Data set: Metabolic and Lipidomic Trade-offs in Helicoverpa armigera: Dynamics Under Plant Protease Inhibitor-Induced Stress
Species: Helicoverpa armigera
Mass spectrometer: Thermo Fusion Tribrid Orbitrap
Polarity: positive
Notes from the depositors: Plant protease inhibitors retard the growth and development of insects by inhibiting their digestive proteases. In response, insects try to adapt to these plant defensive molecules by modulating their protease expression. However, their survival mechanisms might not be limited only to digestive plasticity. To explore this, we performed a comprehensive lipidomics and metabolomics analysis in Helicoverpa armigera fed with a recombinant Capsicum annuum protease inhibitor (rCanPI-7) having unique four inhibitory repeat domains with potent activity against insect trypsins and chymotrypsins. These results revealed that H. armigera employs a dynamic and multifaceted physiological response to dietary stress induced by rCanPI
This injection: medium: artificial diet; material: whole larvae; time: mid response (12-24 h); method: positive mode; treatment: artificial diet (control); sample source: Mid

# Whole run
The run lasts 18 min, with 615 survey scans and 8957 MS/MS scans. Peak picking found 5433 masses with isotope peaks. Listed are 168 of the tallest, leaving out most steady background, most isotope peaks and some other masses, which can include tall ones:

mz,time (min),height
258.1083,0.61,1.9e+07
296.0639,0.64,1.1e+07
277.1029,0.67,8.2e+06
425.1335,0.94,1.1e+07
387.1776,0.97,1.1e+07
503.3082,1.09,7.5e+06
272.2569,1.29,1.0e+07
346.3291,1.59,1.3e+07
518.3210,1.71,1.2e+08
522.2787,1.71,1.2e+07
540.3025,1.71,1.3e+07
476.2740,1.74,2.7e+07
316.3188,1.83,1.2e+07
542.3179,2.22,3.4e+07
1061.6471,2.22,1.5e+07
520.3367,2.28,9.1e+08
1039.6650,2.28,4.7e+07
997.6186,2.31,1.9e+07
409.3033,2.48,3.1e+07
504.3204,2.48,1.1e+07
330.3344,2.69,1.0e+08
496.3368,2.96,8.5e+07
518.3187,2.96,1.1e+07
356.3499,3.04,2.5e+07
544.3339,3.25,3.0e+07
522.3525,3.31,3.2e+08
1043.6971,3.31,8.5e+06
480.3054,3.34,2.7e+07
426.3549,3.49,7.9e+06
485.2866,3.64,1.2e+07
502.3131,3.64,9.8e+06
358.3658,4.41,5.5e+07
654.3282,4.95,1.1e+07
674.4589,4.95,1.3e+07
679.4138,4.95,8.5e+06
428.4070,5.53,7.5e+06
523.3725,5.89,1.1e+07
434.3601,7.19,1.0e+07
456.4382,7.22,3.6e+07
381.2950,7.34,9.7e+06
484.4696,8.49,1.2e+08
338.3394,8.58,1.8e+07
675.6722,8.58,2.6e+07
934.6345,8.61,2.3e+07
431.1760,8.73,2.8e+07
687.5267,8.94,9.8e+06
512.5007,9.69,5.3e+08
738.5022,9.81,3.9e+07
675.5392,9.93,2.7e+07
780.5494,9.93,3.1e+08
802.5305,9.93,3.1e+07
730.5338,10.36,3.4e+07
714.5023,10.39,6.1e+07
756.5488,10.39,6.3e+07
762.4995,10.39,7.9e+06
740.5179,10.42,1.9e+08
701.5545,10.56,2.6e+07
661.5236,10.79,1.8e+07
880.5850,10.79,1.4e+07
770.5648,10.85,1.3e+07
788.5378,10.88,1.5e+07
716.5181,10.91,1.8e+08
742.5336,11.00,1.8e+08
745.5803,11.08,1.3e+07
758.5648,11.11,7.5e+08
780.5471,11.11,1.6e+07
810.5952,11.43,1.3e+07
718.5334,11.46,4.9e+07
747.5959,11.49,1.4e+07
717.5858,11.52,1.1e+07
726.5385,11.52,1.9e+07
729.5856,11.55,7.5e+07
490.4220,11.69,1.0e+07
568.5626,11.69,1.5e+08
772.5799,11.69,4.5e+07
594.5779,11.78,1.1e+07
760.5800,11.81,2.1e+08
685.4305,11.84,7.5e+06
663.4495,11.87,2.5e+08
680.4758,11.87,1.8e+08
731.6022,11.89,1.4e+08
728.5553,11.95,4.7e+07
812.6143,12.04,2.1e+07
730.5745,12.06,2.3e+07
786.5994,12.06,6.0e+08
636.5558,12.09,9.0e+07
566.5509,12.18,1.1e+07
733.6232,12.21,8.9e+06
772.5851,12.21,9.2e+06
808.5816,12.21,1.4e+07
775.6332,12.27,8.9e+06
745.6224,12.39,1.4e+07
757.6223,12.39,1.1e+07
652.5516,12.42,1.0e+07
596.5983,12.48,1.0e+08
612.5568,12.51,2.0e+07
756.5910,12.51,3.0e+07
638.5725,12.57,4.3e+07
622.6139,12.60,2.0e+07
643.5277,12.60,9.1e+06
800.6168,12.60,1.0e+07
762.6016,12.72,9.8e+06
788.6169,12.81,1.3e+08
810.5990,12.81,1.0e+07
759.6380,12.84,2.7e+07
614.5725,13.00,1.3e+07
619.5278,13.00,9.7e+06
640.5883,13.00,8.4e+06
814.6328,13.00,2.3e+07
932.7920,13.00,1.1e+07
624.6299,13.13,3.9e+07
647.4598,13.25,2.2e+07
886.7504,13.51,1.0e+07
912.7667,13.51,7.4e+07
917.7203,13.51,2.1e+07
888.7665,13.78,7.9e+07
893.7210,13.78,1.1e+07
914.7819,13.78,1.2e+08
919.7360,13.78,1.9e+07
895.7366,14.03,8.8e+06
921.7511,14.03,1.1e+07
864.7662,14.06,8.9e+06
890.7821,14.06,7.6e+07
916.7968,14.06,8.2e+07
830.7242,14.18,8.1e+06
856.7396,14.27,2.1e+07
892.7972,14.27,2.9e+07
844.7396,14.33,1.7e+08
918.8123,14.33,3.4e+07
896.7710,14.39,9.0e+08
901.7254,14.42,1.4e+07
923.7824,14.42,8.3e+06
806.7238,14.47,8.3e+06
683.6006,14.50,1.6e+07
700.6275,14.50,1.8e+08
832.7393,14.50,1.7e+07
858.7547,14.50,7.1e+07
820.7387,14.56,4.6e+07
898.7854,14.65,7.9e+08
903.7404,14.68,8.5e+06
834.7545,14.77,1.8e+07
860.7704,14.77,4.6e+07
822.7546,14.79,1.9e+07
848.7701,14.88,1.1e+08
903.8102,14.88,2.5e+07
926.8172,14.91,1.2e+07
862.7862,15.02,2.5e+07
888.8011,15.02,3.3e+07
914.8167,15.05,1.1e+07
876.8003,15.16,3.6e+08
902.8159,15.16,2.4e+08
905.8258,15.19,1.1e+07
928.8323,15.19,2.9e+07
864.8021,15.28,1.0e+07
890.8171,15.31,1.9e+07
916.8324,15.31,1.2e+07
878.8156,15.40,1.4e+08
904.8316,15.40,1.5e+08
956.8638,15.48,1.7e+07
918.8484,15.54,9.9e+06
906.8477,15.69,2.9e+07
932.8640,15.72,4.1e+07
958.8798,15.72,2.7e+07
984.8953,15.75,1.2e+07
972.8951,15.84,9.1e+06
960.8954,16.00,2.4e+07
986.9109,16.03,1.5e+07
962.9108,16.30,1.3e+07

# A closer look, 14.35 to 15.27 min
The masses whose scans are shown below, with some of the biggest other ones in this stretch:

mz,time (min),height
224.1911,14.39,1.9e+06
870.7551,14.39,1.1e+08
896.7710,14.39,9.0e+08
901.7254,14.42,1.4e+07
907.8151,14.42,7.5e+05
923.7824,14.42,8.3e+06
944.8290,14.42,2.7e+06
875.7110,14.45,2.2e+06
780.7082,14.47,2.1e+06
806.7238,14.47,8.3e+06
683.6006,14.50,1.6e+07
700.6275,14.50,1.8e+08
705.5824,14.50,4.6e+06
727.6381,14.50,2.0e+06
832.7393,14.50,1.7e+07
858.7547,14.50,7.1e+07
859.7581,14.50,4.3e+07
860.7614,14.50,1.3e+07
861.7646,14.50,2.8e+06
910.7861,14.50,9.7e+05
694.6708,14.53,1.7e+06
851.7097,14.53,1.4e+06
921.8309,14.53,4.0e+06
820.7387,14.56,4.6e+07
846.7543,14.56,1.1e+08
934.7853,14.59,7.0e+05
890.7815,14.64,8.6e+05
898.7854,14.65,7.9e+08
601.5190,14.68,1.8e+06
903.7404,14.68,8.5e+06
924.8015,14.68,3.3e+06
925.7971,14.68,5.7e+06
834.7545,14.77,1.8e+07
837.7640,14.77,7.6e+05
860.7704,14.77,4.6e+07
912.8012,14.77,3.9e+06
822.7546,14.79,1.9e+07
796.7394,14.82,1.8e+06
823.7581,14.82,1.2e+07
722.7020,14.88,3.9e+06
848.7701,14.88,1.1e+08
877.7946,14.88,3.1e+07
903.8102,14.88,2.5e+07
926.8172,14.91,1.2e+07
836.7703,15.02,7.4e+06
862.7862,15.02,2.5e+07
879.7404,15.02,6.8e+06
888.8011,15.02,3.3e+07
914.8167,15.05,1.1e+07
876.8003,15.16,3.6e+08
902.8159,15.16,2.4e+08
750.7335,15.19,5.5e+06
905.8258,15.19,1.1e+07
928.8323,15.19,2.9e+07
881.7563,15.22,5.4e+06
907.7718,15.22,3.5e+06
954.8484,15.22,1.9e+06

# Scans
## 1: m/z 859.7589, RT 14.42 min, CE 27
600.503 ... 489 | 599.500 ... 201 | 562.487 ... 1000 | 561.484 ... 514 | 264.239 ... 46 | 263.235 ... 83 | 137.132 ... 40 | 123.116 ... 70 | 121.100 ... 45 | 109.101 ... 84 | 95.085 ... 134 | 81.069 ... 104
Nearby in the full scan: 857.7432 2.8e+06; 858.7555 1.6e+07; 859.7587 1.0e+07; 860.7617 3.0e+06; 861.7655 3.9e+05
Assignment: Best ion formula, uncertain: C54H100NO6+.

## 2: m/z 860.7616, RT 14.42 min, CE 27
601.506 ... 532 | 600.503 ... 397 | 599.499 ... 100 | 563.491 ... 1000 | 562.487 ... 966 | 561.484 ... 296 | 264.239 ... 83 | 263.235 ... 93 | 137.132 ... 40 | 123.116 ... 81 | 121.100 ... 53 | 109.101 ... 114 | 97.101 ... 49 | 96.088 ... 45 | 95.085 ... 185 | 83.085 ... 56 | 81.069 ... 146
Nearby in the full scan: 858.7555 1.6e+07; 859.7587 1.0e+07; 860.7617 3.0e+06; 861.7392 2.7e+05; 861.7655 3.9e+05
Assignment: Best ion formula, uncertain: C54H100NO6+. What was isolated is the M+2 isotope of that ion.

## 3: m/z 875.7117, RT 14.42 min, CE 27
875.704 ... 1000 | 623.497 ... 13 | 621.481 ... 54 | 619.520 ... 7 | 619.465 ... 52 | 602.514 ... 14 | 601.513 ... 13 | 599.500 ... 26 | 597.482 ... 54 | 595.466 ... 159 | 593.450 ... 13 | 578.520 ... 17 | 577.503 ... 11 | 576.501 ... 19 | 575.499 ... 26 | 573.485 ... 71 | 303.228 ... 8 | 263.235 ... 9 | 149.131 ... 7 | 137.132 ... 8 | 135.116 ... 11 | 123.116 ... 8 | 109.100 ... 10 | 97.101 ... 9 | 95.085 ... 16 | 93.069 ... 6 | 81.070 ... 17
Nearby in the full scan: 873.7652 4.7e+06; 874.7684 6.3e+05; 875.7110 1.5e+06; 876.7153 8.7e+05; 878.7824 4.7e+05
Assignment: Assigned product ions: 619.465 C39H64NaO4+, 135.116 C10H15+, 95.085 C7H11+, 81.070 C6H9+. Best ion formula, uncertain: C55H96NaO6+.

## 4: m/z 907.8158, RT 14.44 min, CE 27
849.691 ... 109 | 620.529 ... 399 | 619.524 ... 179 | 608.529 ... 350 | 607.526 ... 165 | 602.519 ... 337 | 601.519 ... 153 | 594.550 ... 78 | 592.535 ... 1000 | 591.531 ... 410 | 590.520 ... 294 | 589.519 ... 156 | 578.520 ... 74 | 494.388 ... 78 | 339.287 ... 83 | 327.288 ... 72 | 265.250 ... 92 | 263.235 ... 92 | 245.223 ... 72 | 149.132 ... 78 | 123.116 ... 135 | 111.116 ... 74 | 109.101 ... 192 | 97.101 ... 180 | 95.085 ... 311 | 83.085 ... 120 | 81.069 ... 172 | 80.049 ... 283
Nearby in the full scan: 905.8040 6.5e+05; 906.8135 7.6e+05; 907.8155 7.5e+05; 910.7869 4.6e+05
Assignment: Ion formula C55H107N2O7+; adduct and structure open. This ion alone may not settle the call.

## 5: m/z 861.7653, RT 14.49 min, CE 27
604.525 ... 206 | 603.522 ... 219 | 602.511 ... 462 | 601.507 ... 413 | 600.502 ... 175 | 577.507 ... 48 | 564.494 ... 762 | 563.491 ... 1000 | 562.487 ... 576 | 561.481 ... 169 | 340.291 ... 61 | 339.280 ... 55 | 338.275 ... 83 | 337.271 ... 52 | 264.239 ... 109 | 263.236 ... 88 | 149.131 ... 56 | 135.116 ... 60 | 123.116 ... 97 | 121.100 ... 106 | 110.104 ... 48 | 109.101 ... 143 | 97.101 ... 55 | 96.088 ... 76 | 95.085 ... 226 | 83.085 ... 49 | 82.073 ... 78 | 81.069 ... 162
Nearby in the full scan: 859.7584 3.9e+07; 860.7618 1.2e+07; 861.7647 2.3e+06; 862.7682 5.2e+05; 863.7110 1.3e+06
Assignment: Ion formula C53H101N2O6+; adduct and structure open. This ion alone may not settle the call.

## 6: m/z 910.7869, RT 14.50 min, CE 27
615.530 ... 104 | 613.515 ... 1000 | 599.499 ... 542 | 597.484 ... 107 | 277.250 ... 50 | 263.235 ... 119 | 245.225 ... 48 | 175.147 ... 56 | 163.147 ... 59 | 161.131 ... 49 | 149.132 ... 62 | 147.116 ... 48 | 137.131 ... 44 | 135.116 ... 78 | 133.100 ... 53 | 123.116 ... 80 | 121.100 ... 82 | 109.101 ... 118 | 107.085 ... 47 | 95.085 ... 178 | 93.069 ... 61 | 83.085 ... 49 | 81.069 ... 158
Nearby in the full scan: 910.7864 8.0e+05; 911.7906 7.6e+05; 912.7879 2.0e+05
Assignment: Assigned product ions: 613.515 C40H69O4+, 599.499 C39H67O4+, 263.235 C18H31O+, 109.101 C8H13+, 95.085 C7H11+, 81.069 C6H9+. Level 3: TG 55:6 | C58H100O6 | [M+NH4]+.

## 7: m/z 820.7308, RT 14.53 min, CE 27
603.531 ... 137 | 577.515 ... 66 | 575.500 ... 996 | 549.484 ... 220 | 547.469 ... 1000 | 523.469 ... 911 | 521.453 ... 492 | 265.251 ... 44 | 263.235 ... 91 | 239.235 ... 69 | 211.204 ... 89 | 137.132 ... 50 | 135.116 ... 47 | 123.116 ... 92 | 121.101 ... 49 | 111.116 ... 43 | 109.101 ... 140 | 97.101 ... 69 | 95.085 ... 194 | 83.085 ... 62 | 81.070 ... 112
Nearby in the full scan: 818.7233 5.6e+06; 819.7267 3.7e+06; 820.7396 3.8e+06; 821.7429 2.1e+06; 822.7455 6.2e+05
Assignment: Fragments: 575.500 C37H67O4+, 547.469 C35H63O4+, 523.469 C33H63O4+. Likely formula C51H94O6 ([M+NH4]+, ion C51H98NO6+). Likely class: Glycerolipids.

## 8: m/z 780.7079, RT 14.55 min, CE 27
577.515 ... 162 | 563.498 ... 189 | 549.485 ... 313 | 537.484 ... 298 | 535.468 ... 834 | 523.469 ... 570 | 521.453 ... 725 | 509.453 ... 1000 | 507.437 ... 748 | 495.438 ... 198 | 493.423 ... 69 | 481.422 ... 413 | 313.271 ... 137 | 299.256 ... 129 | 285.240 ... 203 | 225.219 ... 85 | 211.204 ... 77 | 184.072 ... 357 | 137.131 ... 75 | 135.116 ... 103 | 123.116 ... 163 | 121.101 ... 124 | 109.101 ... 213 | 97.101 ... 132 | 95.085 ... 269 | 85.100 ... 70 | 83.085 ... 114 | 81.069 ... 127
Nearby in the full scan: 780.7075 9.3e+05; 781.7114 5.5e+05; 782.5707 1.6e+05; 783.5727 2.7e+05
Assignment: Fragments: 535.468 C34H63O4+, 521.453 C33H61O4+, 509.453 C32H61O4+, 507.437 C32H59O4+. triacylglycerol; TG 45:1; C48H90O6; [M+NH4]+.

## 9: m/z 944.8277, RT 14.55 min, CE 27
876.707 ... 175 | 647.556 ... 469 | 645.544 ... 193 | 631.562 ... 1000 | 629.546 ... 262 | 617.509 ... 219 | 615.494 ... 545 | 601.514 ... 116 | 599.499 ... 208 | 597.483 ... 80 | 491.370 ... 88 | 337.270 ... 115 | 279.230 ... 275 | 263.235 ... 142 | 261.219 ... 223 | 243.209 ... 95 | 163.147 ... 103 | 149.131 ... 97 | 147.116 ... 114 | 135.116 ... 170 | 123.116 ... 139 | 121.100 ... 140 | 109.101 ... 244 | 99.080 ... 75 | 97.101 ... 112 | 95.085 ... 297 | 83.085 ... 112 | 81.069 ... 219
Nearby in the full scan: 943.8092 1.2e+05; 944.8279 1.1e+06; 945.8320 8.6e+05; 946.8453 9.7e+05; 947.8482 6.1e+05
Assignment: Fragment formulas: 647.556 C41H75O5+, 631.562 C41H75O4+, 615.494 C39H67O5+. Best ion formula, uncertain: C59H110NO7+.

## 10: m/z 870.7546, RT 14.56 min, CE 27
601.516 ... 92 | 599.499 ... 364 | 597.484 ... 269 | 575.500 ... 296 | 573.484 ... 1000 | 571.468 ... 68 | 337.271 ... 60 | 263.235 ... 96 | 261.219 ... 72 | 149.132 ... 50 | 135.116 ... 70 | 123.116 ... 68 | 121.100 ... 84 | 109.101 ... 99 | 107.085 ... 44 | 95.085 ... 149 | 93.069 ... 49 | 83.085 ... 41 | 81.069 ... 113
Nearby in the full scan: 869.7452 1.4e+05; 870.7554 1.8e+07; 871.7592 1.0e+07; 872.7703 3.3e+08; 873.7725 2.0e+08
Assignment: Assigned ions: 599.499 C39H67O4+, 597.484 C39H65O4+, 575.500 C37H67O4+, 573.484 C37H65O4+. [M+NH4]+ of TG 52:5, C55H96O6 (rule-based lipid annotation).

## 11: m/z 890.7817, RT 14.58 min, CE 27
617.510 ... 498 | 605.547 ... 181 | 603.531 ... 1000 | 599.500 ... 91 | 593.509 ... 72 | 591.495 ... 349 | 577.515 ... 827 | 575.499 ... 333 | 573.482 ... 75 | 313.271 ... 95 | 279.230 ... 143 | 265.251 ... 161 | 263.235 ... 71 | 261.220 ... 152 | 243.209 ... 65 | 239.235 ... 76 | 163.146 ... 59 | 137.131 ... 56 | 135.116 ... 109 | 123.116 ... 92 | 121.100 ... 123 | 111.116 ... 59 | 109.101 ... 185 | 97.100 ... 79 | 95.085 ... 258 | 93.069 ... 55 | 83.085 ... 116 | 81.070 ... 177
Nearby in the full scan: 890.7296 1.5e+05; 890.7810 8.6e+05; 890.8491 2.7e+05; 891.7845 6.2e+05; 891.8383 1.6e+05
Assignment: Fragment formulas: 617.510 C39H69O5+, 603.531 C39H71O4+, 577.515 C37H69O4+. Likely formula C55H100O7 ([M+NH4]+, ion C55H104NO7+).

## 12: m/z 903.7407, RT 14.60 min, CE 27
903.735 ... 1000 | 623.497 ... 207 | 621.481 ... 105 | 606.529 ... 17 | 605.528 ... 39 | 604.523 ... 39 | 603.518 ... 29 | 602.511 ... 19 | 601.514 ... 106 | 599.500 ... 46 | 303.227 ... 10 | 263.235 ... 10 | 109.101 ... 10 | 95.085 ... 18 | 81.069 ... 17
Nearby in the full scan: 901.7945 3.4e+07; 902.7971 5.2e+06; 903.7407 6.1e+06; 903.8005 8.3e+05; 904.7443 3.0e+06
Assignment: Assigned product ions: 95.085 C7H11+, 81.069 C6H9+. Likely formula C57H100O6 ([M+Na]+, ion C57H100NaO6+). Likely class: Glycerolipids.

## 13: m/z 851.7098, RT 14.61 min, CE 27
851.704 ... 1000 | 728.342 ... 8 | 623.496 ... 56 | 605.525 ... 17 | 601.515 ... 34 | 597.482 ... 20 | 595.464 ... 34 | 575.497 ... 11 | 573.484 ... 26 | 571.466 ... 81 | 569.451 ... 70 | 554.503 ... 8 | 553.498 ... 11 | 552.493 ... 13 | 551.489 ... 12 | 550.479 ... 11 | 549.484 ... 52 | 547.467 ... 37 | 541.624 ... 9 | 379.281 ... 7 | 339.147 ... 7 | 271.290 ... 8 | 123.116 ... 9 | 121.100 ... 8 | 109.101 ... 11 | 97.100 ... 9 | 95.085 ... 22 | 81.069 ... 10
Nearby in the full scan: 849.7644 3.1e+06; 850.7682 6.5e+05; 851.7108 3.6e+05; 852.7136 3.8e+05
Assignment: Assigned ions: 623.496 C39H68NaO4+, 605.525 C40H70NaO2+, 595.464 C37H64NaO4+, 95.085 C7H11+. Likely formula C53H96O6 ([M+Na]+, ion C53H96NaO6+).

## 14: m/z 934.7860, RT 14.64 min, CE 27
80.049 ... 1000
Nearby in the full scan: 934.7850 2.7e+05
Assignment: Ion formula C58H105NNaO6+; adduct and structure open. This ion alone may not settle the call.

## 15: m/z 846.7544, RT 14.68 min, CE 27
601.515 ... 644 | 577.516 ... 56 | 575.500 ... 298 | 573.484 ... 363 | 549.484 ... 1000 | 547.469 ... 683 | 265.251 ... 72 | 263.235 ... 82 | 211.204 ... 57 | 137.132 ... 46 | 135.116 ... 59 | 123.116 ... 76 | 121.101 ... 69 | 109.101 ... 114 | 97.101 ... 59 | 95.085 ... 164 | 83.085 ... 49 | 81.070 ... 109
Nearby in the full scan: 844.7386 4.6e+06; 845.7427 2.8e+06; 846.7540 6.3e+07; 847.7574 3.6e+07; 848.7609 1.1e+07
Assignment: Appears at about the same time as scan 13, and together they fit one molecule, C53H96O6, as [M+Na]+ there and [M+NH4]+ here. Assigned product ions: 601.515 C39H69O4+, 575.500 C37H67O4+, 573.484 C37H65O4+, 549.484 C35H65O4+, 547.469 C35H63O4+, 95.085 C7H11+. triacylglycerol; TG 50:3; C53H96O6; [M+NH4]+.

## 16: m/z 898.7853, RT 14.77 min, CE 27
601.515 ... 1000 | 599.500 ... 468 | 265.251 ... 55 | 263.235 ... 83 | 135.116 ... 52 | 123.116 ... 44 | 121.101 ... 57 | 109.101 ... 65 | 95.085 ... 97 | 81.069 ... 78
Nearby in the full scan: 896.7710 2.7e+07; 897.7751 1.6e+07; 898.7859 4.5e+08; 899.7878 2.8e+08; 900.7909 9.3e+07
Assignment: Appears at about the same time as scan 12, and together they fit one molecule, C57H100O6, as [M+Na]+ there and [M+NH4]+ here. Assigned ions: 601.515 C39H69O4+, 599.500 C39H67O4+, 263.235 C18H31O+, 109.101 C8H13+, 95.085 C7H11+, 81.069 C6H9+. Lipid: TG 54:5 (C57H100O6, [M+NH4]+).

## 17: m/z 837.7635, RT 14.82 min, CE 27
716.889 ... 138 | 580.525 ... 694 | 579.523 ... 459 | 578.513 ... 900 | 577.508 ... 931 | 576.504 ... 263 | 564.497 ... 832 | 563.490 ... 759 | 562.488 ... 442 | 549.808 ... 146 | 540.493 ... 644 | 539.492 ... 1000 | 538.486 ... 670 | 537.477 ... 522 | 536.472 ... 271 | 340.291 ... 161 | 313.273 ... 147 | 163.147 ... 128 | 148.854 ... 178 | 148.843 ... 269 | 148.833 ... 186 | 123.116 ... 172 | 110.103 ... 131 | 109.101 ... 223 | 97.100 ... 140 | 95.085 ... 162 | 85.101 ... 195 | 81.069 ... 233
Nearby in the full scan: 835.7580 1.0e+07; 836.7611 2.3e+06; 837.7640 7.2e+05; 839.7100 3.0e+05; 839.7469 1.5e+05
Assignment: Ion formula C51H101N2O6+; adduct and structure open. This ion alone may not settle the call.

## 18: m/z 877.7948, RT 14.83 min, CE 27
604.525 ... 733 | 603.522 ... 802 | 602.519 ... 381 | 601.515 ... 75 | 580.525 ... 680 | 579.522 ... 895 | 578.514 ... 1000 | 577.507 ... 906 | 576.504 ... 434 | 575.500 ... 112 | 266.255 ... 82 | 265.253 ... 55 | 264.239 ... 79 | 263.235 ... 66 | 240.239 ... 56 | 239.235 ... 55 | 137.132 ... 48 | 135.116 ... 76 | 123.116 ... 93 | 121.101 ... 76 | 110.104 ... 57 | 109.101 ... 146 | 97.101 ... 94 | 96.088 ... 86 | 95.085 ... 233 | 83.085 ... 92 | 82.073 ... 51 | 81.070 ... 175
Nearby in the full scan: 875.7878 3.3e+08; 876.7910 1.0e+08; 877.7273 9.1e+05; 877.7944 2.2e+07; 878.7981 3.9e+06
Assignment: Ion formula C54H105N2O6+; adduct and structure open. This ion alone may not settle the call.

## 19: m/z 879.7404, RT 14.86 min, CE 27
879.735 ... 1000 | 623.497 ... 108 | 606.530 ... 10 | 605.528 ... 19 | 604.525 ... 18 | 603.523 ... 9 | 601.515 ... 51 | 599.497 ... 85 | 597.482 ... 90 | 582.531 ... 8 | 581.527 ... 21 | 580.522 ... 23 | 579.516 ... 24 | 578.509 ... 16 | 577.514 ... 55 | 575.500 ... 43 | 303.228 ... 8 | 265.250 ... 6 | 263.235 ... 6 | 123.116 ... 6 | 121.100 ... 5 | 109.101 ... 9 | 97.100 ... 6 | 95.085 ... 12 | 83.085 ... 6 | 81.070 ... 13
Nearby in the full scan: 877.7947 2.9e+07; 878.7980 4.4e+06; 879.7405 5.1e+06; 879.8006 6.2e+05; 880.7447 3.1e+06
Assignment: Assigned ions: 623.497 C39H68NaO4+, 579.516 C40H67O2+. Likely formula C55H100O6 ([M+Na]+, ion C55H100NaO6+). Likely class: Glycerolipids.

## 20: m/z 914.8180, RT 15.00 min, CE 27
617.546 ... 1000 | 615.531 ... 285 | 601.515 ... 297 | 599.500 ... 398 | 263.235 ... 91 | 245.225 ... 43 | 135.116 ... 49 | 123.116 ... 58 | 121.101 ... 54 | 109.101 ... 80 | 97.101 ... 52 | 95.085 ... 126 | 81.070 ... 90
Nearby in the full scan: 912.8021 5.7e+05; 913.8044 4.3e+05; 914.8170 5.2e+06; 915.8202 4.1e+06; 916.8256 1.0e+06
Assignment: Best ion formula, uncertain: C58H106NO6+.

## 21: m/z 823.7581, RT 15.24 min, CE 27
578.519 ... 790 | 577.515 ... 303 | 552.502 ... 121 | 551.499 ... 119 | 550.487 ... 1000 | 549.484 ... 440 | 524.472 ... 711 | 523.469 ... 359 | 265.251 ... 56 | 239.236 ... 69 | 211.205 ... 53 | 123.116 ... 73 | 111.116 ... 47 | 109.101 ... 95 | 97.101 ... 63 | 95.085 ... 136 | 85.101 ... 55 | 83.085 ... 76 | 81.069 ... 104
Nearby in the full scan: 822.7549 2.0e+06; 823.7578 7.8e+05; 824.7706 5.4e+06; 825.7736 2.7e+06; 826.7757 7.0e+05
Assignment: Best ion formula, uncertain: C51H100NO6+.

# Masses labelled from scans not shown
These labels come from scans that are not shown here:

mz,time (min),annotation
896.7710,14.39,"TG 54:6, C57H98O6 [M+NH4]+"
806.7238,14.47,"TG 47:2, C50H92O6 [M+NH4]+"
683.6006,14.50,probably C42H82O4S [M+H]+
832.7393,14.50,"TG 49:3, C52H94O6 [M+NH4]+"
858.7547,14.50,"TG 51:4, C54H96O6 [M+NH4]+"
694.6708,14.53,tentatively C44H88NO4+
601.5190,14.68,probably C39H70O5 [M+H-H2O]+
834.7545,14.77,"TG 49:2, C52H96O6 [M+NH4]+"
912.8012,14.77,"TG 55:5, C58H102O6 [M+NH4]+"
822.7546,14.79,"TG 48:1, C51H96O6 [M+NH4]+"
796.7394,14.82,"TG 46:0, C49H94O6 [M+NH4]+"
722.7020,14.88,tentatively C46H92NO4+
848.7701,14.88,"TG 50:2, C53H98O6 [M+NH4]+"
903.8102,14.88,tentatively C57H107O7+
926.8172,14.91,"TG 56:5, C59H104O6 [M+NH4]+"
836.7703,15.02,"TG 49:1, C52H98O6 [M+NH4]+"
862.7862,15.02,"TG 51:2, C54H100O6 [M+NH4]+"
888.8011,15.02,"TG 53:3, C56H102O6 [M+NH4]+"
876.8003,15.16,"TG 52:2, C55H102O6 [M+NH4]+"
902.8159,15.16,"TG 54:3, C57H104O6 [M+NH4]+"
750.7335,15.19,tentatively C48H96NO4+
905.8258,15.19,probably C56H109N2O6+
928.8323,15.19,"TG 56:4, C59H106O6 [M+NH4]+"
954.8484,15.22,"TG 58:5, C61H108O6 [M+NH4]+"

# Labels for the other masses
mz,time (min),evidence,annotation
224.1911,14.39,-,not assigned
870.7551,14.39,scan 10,"TG 52:5, C55H96O6 [M+NH4]+"
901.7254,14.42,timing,probably [M+Na]+ of the molecule that gives 896.7710 (TG 54:6)
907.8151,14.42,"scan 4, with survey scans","probably an isotope peak of 906.8124, and not the ion that its scan alone suggests"
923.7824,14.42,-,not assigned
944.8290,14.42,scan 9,tentatively C59H110NO7+
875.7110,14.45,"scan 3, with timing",probably [M+Na]+ of the molecule that gives 870.7551 (TG 52:5)
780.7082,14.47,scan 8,"TG 45:1, C48H90O6 [M+NH4]+"
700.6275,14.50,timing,probably [M+NH4]+ of the molecule that gives 683.6006 (C42H82O4S)
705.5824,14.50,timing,probably [M+Na]+ of the molecule that gives 683.6006 (C42H82O4S)
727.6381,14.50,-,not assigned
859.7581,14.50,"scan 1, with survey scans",probably an isotope peak of 858.7547
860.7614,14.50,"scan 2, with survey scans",probably an isotope peak of 858.7547
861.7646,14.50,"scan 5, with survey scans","probably an isotope peak of 858.7547, and not the ion that its scan alone suggests"
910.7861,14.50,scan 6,"TG 55:6, C58H100O6 [M+NH4]+"
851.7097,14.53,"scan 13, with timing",probably [M+Na]+ of the molecule that gives 846.7543 (TG 50:3)
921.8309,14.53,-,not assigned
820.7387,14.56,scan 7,probably C51H94O6 [M+NH4]+
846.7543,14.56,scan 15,"TG 50:3, C53H96O6 [M+NH4]+"
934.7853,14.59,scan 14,probably C58H105NNaO6+
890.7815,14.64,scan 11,probably C55H100O7 [M+NH4]+
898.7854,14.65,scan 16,"TG 54:5, C57H100O6 [M+NH4]+"
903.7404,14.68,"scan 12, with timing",probably [M+Na]+ of the molecule that gives 898.7854 (TG 54:5)
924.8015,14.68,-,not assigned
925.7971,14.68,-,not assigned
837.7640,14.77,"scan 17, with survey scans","probably an isotope peak of 834.7545, and not the ion that its scan alone suggests"
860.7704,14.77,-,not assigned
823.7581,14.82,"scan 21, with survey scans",probably an isotope peak of 822.7546
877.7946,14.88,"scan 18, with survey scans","probably an isotope peak of 874.7858, and not the ion that its scan alone suggests"
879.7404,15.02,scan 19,probably C55H100O6 [M+Na]+
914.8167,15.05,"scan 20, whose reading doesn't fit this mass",not assigned
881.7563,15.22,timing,probably [M+Na]+ of the molecule that gives 876.8003 (TG 52:2)
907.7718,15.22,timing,probably [M+Na]+ of the molecule that gives 902.8159 (TG 54:3)

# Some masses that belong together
- At 14.39 min, 2 masses probably come from one molecule, TG 52:5 (C55H96O6): 870.7551 [M+NH4]+ and 875.7110 [M+Na]+.
- At 14.39 min, 2 masses probably come from one molecule, TG 54:6 (C57H98O6): 896.7710 [M+NH4]+ and 901.7254 [M+Na]+.
- At 14.50 min, 3 masses probably come from one molecule, C42H82O4S: 683.6006 [M+H]+, 705.5824 [M+Na]+ and 700.6275 [M+NH4]+.
- At 14.56 min, 2 masses probably come from one molecule, TG 50:3 (C53H96O6): 846.7543 [M+NH4]+ and 851.7097 [M+Na]+.
- At 14.65 min, 2 masses probably come from one molecule, TG 54:5 (C57H100O6): 898.7854 [M+NH4]+ and 903.7404 [M+Na]+.
- At 15.16 min, 2 masses probably come from one molecule, TG 52:2 (C55H102O6): 876.8003 [M+NH4]+ and 881.7563 [M+Na]+.
- At 15.16 min, 2 masses probably come from one molecule, TG 54:3 (C57H104O6): 902.8159 [M+NH4]+ and 907.7718 [M+Na]+.